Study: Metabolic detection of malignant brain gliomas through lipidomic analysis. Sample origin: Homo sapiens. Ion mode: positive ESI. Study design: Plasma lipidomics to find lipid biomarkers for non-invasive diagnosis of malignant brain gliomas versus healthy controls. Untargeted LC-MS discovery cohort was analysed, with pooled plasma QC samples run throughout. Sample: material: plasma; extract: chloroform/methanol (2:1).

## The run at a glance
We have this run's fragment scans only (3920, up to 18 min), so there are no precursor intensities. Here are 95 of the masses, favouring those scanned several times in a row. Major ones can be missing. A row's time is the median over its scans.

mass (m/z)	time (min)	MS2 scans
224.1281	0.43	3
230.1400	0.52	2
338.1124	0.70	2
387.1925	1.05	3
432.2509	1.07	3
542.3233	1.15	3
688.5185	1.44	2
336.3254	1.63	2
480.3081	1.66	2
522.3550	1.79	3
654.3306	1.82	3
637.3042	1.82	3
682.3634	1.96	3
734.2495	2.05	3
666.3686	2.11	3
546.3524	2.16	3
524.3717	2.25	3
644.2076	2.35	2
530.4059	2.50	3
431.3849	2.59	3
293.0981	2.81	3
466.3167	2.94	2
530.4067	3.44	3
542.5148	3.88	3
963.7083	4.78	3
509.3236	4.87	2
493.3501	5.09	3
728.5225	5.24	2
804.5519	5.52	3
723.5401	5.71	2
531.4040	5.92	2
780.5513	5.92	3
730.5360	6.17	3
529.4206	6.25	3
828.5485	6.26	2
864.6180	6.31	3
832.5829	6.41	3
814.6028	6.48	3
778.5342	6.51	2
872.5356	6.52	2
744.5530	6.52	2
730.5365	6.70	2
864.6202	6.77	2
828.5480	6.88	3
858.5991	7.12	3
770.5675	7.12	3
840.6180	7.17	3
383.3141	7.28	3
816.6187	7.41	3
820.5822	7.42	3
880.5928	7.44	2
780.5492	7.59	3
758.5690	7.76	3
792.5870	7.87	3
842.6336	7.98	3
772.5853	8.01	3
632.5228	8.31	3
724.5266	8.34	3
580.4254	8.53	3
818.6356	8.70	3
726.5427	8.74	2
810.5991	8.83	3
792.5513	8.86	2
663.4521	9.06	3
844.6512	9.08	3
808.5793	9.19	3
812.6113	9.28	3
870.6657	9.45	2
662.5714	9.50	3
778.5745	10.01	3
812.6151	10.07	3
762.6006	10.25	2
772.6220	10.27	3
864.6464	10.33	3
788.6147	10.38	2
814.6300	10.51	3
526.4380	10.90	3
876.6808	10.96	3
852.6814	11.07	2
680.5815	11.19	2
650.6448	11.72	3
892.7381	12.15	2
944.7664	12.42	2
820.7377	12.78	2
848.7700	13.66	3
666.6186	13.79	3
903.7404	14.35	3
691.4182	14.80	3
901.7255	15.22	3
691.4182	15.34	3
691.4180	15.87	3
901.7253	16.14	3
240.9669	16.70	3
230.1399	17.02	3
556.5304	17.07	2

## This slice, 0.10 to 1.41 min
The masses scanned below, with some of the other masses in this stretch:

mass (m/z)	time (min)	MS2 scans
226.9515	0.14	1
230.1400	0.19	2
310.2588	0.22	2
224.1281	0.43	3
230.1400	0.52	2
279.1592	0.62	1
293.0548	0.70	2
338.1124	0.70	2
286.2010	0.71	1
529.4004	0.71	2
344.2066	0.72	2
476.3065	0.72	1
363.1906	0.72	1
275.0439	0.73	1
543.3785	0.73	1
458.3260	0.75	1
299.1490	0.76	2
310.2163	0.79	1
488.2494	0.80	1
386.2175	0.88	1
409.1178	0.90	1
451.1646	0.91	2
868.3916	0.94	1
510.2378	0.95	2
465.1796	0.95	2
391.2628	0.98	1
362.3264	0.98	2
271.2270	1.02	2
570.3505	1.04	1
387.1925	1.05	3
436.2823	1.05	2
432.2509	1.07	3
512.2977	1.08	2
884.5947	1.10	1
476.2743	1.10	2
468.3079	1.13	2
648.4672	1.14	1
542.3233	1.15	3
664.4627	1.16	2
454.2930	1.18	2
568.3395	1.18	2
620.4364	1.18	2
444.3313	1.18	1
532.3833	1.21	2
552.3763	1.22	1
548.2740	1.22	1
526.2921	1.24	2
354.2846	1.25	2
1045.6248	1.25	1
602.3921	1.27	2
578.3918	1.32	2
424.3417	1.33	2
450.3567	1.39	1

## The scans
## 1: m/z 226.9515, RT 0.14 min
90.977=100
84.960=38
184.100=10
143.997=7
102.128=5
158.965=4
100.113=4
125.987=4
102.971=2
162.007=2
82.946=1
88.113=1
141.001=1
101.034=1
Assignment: Reads as salt cluster ion. Confidence 0.80.

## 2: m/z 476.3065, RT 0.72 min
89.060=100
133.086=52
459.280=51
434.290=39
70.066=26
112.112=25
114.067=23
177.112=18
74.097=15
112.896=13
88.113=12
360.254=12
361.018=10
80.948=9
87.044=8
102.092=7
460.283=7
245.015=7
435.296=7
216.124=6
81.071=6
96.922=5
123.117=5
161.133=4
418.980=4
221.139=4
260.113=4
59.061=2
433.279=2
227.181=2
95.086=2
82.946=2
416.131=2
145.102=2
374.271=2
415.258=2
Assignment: Best ion formula, uncertain: C20H46NO11+. Confidence 0.69.
Peak assignments:
  81.071 = C6H9+
  87.044 = C4H7O2+
  89.060 = C4H9O2+
  123.117 = C9H15+
  133.086 = C6H13O3+
  161.133 = C12H17+
  177.112 = C8H17O4+
  216.124 = C10H18NO4+
  459.280 = C20H43O11+

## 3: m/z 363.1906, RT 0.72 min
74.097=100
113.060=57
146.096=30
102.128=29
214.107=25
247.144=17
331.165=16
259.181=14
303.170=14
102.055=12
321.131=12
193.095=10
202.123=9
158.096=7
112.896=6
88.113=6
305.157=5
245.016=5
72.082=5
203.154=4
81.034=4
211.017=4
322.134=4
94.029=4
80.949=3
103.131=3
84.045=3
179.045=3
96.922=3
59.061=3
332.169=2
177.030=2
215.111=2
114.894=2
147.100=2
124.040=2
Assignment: Likely Remifentanil Acid, CCC(=O)N(c1ccccc1)C1(C(=O)OC)CCN(CCC(=O)O)CC1 (C19H26N2O5, [M+H]+). Confidence 0.82. Likely class: Piperidines.
Peak assignments:
  72.082 = C4H10N+
  74.097 = C4H12N+
  81.034 = C5H5O+
  88.113 = C5H14N+
  102.055 = C4H8NO2+
  102.128 = C6H16N+
  113.060 = C6H9O2+
  146.096 = C10H12N+
  158.096 = C11H12N+
  202.123 = C13H16NO+
  203.154 = C13H19N2+
  214.107 = C10H16NO4+ (*C1(C(=O)OC)CCN(CCC(=O)O)CC1)
  247.144 = C14H19N2O2+
  259.181 = C16H23N2O+
  303.170 = C17H23N2O3+
  331.165 = C18H23N2O4+
Ranked candidates for C19H26N2O5 [M+H]+:
  Remifentanil Acid, CCC(=O)N(c1ccccc1)C1(C(=O)OC)CCN(CCC(=O)O)CC1 (82%)
  something else (18%)

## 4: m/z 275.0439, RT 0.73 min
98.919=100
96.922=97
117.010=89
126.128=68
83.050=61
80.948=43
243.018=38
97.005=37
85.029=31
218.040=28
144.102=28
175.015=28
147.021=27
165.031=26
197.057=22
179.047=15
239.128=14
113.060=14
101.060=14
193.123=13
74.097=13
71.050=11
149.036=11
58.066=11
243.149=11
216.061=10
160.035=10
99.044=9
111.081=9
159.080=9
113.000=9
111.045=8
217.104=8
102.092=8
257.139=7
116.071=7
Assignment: Best ion formula, uncertain: C7H17O7P2+. This ion alone may not settle the call.

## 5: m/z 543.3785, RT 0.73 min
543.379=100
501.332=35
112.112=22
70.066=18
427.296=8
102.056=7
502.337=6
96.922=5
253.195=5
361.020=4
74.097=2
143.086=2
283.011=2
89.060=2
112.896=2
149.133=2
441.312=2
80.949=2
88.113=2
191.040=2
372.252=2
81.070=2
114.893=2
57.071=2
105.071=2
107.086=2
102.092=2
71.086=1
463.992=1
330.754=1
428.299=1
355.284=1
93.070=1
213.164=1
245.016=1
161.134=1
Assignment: Precursor loses C3H6 to 501.332. Small ions: 149.133 C11H17+, 143.086 C11H11+, 112.112 C7H14N+, 102.056 C4H8NO2+, 89.060 C4H9O2+, 88.113 C5H14N+, 74.097 C4H12N+, 70.066 C4H8N+. Possible markers: 70.066 (proline immonium). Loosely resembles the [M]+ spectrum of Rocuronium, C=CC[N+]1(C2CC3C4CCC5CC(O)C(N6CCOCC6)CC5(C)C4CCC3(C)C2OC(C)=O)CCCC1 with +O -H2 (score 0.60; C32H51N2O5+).

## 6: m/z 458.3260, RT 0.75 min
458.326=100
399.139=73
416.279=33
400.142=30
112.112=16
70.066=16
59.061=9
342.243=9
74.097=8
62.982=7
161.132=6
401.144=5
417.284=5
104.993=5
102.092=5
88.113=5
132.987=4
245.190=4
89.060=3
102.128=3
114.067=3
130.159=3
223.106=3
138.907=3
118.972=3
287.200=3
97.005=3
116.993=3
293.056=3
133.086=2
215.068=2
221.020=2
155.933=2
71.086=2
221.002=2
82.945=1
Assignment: Precursor loses C3H6 to 416.279. Small ions: 161.132 C12H17+, 112.112 C7H14N+, 88.113 C5H14N+, 74.097 C4H12N+, 70.066 C4H8N+, 59.061 C2H7N2+. Possible markers: 70.066 (proline immonium).

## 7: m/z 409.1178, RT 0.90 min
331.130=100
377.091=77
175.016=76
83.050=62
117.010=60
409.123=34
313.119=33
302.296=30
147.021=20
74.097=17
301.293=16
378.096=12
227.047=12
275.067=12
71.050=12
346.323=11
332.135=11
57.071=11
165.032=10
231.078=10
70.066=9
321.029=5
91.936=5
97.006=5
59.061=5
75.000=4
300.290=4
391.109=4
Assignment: Small ions: 74.097 C4H12N+, 71.050 C4H7O+, 70.066 C4H8N+, 57.071 C4H9+.

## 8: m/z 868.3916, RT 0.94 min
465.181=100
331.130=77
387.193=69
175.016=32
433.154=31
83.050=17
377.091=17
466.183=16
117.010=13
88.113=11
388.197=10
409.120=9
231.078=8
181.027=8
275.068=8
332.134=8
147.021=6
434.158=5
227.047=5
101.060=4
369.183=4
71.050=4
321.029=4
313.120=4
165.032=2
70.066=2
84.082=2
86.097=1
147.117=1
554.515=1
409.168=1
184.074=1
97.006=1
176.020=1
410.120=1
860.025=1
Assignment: Small ions: 88.113 C5H14N+, 83.050 C5H7O+.

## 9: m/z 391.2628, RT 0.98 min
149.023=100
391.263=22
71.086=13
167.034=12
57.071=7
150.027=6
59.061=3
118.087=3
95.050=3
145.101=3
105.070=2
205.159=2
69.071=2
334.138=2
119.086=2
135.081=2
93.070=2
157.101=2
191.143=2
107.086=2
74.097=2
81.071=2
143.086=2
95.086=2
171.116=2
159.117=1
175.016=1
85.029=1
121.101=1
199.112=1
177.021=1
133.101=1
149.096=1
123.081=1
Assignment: Best ion formula, uncertain: C27H35O2+. This spectrum alone may not be enough to confirm it. Much of the strong signal is not assigned to this ion.

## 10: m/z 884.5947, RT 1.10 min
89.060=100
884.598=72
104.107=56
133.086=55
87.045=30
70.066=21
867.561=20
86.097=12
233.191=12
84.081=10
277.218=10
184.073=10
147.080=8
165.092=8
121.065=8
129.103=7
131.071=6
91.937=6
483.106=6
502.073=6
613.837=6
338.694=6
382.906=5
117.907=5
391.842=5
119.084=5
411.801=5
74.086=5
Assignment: Best ion formula, uncertain: C44H86NO16+. This scan alone may not settle the call. Confidence 0.70.
Peak assignments:
  87.045 = C4H7O2+
  89.060 = C4H9O2+
  121.065 = C8H9O+
  131.071 = C6H11O3+
  133.086 = C6H13O3+
  147.080 = C10H11O+
  165.092 = C10H13O2+
  233.191 = C16H25O+
  277.218 = C18H29O2+
  884.598 = precursor

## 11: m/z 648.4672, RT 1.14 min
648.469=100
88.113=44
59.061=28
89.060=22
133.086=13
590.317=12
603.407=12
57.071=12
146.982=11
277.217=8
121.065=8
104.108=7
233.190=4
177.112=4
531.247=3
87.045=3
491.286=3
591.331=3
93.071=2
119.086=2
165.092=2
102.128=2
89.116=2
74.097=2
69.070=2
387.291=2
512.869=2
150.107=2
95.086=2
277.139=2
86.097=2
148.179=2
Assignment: Best ion formula, uncertain: C34H66NO10+. This scan alone may not settle the call. Confidence 0.88.
Peak assignments:
  57.071 = C4H9+
  69.070 = C5H9+
  87.045 = C4H7O2+
  93.071 = C7H9+
  119.086 = C9H11+
  121.065 = C8H9O+
  165.092 = C10H13O2+
  233.190 = C16H25O+
  277.217 = C18H29O2+
  491.286 = C24H43O10+
  648.469 = precursor

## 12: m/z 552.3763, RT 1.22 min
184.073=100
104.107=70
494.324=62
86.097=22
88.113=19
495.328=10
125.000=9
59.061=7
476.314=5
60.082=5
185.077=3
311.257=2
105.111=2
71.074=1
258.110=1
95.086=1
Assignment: Small ions: 104.107 C5H14NO+, 88.113 C5H14N+, 86.097 C5H12N+, 60.082 C3H10N+, 59.061 C2H7N2+. Possible markers: 104.107 (choline).

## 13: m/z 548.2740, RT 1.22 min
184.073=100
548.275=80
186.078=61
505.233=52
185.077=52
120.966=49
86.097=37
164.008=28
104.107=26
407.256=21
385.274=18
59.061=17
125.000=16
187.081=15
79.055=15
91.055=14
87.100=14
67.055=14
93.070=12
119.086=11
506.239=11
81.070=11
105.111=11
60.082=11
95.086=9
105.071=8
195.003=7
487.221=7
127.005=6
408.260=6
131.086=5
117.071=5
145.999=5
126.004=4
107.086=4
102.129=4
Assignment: Best ion formula, uncertain: C27H44NNaO7P+. Confidence 0.64.
Peak assignments:
  60.082 = C3H10N+
  67.055 = C5H7+
  79.055 = C6H7+
  81.070 = C6H9+
  86.097 = C5H12N+
  91.055 = C7H7+
  93.070 = C7H9+
  95.086 = C7H11+
  104.107 = C5H14NO+
  105.071 = C8H9+
  107.086 = C8H11+
  117.071 = C9H9+
  119.086 = C9H11+
  131.086 = C10H11+
  145.999 = C2H6NNaO3P+
  164.008 = C2H8NNaO4P+
  186.078 = C8H12NO4+
  195.003 = C3H9NaO6P+
  487.221 = C25H37NaO6P+
  505.233 = C25H39NaO7P+
  548.275 = precursor

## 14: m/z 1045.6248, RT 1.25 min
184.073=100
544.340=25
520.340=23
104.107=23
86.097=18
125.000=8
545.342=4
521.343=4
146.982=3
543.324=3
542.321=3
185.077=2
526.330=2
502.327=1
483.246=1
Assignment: Small ions: 104.107 C5H14NO+, 86.097 C5H12N+. Possible markers: 104.107 (choline).

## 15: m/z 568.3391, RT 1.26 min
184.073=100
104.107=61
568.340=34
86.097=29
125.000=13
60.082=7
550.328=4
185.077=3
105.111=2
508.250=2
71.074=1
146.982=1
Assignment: Level 3: LPC 22:6 | C30H50NO7P | [M+H]+.
Peak assignments:
  60.082 = C3H10N+
  86.097 = C5H12N+
  104.107 = C5H14NO+
  125.000 = C2H6O4P+
  184.073 = C5H15NO4P+
  550.328 = C30H49NO6P+
  568.340 = precursor

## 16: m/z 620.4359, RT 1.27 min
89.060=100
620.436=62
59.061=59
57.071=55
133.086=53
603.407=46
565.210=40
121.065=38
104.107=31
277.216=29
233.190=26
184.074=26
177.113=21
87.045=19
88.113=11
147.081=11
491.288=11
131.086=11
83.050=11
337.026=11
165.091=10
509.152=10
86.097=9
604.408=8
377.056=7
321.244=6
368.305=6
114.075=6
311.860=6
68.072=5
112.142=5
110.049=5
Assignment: Composition C32H62NO10+; not identified further. Confidence 0.99.
Peak assignments:
  57.071 = C4H9+
  83.050 = C5H7O+
  87.045 = C4H7O2+
  89.060 = C4H9O2+
  121.065 = C8H9O+
  131.086 = C10H11+
  133.086 = C6H13O3+
  147.081 = C10H11O+
  165.091 = C10H13O2+
  177.113 = C8H17O4+
  233.190 = C16H25O+
  277.216 = C18H29O2+
  321.244 = C20H33O3+
  491.288 = C24H43O10+
  620.436 = precursor

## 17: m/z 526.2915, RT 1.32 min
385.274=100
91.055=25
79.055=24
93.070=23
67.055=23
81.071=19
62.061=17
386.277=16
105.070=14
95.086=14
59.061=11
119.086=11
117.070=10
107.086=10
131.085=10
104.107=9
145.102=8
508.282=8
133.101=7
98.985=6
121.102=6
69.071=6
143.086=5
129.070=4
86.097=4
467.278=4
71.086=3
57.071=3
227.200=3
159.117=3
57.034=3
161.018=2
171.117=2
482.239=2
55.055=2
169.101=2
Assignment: LPE 22:6, C27H44NO7P, [M+H]+; lysophosphatidylethanolamine by its class-specific fragments. The chain is known only by its carbons and double bonds.
Peak assignments:
  62.061 = C2H8NO+
  67.055 = C5H7+
  69.071 = C5H9+
  79.055 = C6H7+
  81.071 = C6H9+
  91.055 = C7H7+
  93.070 = C7H9+
  95.086 = C7H11+
  98.985 = H4O4P+
  105.070 = C8H9+
  107.086 = C8H11+
  117.070 = C9H9+
  119.086 = C9H11+
  121.102 = C9H13+
  129.070 = C10H9+
  131.085 = C10H11+
  133.101 = C10H13+
  143.086 = C11H11+
  145.102 = C11H13+
  508.282 = C27H43NO6P+

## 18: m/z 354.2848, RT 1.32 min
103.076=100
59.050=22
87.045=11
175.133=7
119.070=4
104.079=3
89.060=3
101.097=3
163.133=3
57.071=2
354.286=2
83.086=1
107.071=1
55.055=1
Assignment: Likely formula C17H36O6 ([M+NH4]+, ion C17H40NO6+). Confidence 0.95. Likely class: Organooxygen compounds.
Peak assignments:
  59.050 = C3H7O+
  87.045 = C4H7O2+
  103.076 = C5H11O2+
  175.133 = C9H19O3+
  354.286 = precursor
Ranked candidates for C17H36O6 [M+NH4]+:
  CCCCOCCOCCOCOCCOCCOCCCC (42%)
  something else (58%)

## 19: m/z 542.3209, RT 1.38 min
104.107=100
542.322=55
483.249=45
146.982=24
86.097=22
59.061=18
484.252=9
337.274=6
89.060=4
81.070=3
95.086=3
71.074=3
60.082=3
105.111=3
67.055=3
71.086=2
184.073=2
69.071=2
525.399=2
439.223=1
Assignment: Likely formula C26H50NO7P ([M+Na]+, ion C26H50NNaO7P+). Confidence 0.97.
Peak assignments:
  86.097 = C5H12N+
  104.107 = C5H14NO+
  146.982 = C2H5NaO4P+
  483.249 = C23H41NaO7P+
  542.322 = precursor

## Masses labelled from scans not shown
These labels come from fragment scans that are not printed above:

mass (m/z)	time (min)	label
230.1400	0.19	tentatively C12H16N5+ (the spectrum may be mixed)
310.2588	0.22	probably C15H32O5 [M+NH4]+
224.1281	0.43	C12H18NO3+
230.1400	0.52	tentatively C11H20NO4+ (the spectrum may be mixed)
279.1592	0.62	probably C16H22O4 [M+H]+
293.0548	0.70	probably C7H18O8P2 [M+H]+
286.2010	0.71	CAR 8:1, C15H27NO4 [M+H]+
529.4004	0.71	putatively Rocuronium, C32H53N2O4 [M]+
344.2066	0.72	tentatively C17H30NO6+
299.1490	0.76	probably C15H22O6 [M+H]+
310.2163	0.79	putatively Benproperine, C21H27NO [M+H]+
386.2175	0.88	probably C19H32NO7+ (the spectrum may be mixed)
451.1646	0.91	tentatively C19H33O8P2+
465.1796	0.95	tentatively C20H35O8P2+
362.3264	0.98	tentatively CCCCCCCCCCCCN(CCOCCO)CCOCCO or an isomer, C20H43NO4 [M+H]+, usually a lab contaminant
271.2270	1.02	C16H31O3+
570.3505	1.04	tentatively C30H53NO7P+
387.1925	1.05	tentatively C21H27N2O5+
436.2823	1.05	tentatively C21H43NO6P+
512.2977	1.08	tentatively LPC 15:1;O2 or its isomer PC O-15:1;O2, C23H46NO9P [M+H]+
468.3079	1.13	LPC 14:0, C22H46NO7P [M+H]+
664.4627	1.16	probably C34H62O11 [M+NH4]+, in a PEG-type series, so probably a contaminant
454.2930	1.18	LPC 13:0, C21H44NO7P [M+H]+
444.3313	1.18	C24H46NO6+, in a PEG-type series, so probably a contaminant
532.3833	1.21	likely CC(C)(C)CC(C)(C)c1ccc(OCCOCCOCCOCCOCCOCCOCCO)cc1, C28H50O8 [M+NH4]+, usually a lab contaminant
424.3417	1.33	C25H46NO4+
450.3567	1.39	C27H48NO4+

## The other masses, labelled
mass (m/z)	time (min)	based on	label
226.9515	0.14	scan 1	probably a salt cluster ion
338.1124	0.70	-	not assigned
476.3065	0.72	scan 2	tentatively C20H46NO11+
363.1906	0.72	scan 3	likely Remifentanil Acid, C19H26N2O5 [M+H]+
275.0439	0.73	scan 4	tentatively C7H17O7P2+
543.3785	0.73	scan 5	not assigned
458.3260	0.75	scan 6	not assigned
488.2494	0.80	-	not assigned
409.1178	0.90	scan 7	not assigned
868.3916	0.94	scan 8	not assigned
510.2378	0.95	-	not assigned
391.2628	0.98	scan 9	tentatively C27H35O2+ (the spectrum may be mixed)
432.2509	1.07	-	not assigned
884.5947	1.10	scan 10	tentatively C44H86NO16+, in a PEG-type series, so probably a contaminant
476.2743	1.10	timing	probably [M+Na]+ of the molecule that gives 454.2930 (LPC 13:0)
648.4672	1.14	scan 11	tentatively C34H66NO10+
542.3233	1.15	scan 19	probably C26H50NO7P [M+Na]+
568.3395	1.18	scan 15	LPC 22:6, C30H50NO7P [M+H]+
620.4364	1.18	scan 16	C32H62NO10+, in a PEG-type series, so probably a contaminant
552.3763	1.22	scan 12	not assigned
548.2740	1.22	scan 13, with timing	probably [M+Na]+ of the molecule that gives 526.2921 (LPE 22:6)
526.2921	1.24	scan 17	LPE 22:6, C27H44NO7P [M+H]+
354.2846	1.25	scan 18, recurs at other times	probably C17H36O6 [M+NH4]+ (perhaps background, or a peak's tail)
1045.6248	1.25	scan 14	not assigned
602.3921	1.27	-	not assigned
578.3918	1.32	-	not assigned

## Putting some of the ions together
- At 1.18 min, 2 masses probably come from one molecule, LPC 13:0 (C21H44NO7P): 454.2930 [M+H]+ and 476.2743 [M+Na]+.
- At 1.24 min, 2 masses probably come from one molecule, LPE 22:6 (C27H44NO7P): 526.2921 [M+H]+ and 548.2740 [M+Na]+.